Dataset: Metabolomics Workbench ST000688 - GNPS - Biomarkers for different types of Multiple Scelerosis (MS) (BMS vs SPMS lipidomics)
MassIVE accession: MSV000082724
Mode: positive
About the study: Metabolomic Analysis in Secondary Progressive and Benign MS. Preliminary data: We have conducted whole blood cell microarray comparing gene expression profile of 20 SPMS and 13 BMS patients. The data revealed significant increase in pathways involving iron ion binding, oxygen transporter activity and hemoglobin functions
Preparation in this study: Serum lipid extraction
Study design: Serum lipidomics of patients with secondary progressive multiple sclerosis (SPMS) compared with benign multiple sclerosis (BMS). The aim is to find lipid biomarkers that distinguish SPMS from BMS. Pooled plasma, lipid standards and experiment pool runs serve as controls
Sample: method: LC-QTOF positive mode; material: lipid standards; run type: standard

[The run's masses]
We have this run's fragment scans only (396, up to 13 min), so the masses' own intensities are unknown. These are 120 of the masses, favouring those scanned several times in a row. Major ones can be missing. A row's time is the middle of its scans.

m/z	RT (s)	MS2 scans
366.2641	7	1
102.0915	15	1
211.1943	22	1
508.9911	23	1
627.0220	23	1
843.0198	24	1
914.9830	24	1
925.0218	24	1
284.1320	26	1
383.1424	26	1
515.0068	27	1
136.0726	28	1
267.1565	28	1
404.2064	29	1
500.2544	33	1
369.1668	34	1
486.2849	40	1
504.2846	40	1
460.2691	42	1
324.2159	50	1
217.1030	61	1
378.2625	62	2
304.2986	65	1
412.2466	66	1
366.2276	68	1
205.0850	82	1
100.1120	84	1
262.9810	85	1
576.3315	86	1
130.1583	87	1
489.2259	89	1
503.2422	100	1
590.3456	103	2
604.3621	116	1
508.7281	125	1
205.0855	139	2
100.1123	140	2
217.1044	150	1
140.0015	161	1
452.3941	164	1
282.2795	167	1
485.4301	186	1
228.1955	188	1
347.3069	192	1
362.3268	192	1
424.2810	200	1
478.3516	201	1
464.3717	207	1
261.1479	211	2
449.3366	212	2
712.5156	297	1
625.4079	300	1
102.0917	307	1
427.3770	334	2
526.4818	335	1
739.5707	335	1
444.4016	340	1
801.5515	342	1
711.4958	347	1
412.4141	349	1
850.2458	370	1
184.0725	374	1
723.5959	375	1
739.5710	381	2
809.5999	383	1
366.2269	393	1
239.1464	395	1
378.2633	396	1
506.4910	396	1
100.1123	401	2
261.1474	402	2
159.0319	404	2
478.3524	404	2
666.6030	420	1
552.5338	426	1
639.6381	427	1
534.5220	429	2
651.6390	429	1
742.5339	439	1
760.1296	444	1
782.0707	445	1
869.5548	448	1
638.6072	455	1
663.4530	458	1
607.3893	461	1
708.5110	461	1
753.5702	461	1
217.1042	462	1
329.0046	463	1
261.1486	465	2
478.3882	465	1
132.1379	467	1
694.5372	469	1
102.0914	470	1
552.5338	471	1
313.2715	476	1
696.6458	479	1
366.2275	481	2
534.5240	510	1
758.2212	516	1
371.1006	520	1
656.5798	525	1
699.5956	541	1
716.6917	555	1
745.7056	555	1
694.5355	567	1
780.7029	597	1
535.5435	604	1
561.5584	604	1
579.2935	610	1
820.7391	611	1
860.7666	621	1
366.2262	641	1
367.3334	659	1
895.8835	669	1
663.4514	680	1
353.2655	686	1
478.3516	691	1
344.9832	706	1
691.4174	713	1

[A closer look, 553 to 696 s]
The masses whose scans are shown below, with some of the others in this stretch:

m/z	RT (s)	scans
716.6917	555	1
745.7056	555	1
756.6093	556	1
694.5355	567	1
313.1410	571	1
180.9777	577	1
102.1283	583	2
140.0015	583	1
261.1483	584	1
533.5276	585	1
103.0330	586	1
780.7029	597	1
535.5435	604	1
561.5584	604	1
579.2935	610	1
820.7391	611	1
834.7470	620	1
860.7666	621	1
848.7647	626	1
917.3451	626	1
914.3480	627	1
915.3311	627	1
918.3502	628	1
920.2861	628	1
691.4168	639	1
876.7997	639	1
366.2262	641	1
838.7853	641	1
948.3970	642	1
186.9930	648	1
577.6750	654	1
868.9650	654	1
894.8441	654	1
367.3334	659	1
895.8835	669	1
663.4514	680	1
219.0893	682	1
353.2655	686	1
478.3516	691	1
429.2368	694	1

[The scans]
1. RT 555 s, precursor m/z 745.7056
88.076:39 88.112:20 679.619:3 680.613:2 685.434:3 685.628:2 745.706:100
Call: Low-mass fragments fit 88.112 C5H14N+, 88.076 C4H10NO+. No formula scored well. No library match.

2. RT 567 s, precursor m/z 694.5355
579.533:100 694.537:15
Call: Composition C37H77NO8P+; not identified further.

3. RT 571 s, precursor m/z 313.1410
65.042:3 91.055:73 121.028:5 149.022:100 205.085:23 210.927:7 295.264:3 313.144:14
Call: Peaks explained: 205.085 C12H13O3+, 149.022 C8H5O3+, 91.055 C7H7+. Likely Benzyl butyl phthalate, CCCCOC(=O)c1ccccc1C(=O)OCc1ccccc1 or a close isomer (C19H20O4, [M+H]+). Estimated probability 0.81. Class: Benzene and substituted derivatives.
Ranked candidates for C19H20O4 [M+H]+:
Benzyl butyl phthalate, CCCCOC(=O)c1ccccc1C(=O)OCc1ccccc1 (0.45)
none of these (0.55)

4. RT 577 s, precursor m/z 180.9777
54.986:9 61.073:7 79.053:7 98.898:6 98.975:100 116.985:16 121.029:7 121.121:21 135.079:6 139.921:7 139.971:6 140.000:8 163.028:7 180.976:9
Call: Reads as inorganic or metal-containing ion. A better scan would help confirm this. Estimated probability 0.74.

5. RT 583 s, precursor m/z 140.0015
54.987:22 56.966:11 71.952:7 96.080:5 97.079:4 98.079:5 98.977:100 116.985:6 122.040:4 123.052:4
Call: Reads as inorganic or metal-containing ion. Estimated probability 0.80.

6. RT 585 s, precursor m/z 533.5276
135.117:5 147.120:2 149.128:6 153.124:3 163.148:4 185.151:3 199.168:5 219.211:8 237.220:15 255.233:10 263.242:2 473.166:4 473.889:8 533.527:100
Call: Low-mass fragments fit 163.148 C12H19+, 135.117 C10H15+. No formula scored well. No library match.

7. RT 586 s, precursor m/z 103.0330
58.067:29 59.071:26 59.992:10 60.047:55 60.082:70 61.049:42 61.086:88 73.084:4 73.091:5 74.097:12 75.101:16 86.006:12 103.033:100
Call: Mass differences fit NH3 to 86.006. No formula scored well. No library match.

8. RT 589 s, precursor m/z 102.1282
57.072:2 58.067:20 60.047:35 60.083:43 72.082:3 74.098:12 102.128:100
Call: Mass differences fit C2H4 to 74.098. Ion formula probably C6H16N+.

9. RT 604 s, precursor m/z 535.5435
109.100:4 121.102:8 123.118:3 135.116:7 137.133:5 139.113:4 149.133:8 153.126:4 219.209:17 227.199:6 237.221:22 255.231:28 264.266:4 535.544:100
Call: Tentative formulas, best first: C36H71O2+ 0.80. Under C36H71O2+: fragment formulas: 255.231 C16H31O2+, 237.221 C16H29O+, 219.209 C16H27+, 149.133 C11H17+. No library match.

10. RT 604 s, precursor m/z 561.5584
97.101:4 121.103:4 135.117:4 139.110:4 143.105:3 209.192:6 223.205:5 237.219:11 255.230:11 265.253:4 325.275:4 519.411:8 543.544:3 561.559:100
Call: Assigned ions: 265.253 C18H33O+, 255.230 C16H31O2+, 237.219 C16H29O+, 223.205 C15H27O+. Ion formula probably C38H73O2+. Estimated probability 0.54.
Ranked candidates for C38H72O2 [M+H]+:
[(Z)-docos-15-enyl] (Z)-hexadec-6-enoate, CCCCCCC=CCCCCCCCCCCCCCCOC(=O)CCCCC=CCCCCCCCCC (0.05)
[(Z)-docos-12-enyl] (Z)-hexadec-6-enoate, CCCCCCCCCC=CCCCCCCCCCCCOC(=O)CCCCC=CCCCCCCCCC (0.04)
[(Z)-docos-8-enyl] (Z)-hexadec-6-enoate, CCCCCCCCCC=CCCCCC(=O)OCCCCCCCC=CCCCCCCCCCCCCC (0.04)
[(Z)-docos-7-enyl] (Z)-hexadec-6-enoate, CCCCCCCCCC=CCCCCC(=O)OCCCCCCC=CCCCCCCCCCCCCCC (0.03)
[(Z)-docos-10-enyl] (Z)-hexadec-6-enoate, CCCCCCCCCC=CCCCCC(=O)OCCCCCCCCCC=CCCCCCCCCCCC (0.03)
none of these (0.81)

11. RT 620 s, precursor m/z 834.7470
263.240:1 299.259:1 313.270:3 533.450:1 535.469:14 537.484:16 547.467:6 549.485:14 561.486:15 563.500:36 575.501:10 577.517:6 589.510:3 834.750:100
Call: Assigned product ions: 575.501 C37H67O4+, 563.500 C36H67O4+, 561.486 C36H65O4+, 549.485 C35H65O4+, 537.484 C34H65O4+, 535.469 C34H63O4+. Ion formula probably C52H100NO6+.

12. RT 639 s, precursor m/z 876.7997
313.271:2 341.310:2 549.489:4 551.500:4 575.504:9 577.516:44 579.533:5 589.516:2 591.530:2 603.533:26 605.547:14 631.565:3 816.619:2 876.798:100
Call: Fragments: 605.547 C39H73O4+, 603.533 C39H71O4+, 579.533 C37H71O4+, 577.516 C37H69O4+, 575.504 C37H67O4+, 549.489 C35H65O4+. Level 3: TG 52:2 | C55H102O6 | [M+NH4]+.

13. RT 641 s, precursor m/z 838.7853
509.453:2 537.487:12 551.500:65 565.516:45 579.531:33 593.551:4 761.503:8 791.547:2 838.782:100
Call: Assigned product ions: 593.551 C38H73O4+, 579.531 C37H71O4+, 565.516 C36H69O4+, 551.500 C35H67O4+, 537.487 C34H65O4+. Lipid: TG 49:0 (C52H100O6, [M+NH4]+).

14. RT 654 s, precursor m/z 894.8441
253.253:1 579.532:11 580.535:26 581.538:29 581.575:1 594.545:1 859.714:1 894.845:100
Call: Peaks explained: 579.532 C37H71O4+, 253.253 C17H33O+. Composition C56H112NO6+; not identified further. Estimated probability 1.00. Class: Glycerolipids.

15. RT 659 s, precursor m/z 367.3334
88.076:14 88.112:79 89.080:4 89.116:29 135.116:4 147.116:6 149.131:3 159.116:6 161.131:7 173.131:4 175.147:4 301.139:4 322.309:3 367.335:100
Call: Low-mass fragments fit 88.112 C5H14N+, 88.076 C4H10NO+. No formula scored well. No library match.

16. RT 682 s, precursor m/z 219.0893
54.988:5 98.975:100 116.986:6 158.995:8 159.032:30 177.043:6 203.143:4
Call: Reads as metal adduct ion. Estimated probability 0.71.

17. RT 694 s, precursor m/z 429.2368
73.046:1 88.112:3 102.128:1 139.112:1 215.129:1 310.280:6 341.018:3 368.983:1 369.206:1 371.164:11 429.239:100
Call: Low-mass fragments fit 102.128 C6H16N+, 88.112 C5H14N+. No formula scored well. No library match.

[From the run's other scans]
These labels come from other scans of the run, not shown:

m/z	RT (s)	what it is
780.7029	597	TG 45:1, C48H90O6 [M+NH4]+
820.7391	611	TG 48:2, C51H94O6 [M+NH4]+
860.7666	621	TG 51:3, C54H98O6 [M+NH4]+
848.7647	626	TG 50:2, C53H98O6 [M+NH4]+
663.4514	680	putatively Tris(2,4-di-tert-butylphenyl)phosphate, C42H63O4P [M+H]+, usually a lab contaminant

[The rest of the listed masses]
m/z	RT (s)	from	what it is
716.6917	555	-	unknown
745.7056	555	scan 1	unknown
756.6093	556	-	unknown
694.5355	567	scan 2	probably C37H77NO8P+
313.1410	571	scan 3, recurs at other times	likely Benzyl butyl phthalate or an isomer, C19H20O4 [M+H]+, usually a lab contaminant (perhaps background, or a peak's tail)
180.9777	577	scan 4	probably an inorganic or metal-containing ion
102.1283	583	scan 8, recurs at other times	tentatively C6H16N+ (perhaps background, or a peak's tail)
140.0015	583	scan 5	probably an inorganic or metal-containing ion
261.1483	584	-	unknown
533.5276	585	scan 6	unknown
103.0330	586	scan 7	unknown
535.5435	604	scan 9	unknown
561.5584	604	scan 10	tentatively C38H73O2+
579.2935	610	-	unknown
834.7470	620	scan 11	tentatively C52H100NO6+
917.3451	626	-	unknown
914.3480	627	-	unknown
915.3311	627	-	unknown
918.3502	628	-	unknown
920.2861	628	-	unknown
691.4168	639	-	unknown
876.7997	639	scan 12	TG 52:2, C55H102O6 [M+NH4]+
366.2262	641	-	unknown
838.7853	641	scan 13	TG 49:0, C52H100O6 [M+NH4]+
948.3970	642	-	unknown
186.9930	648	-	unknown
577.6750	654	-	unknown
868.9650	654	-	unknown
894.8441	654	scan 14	C56H112NO6+
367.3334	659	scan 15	unknown
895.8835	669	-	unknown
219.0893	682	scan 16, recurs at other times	probably a metal adduct ion (perhaps background, or a peak's tail)
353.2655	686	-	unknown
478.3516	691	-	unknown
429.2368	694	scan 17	unknown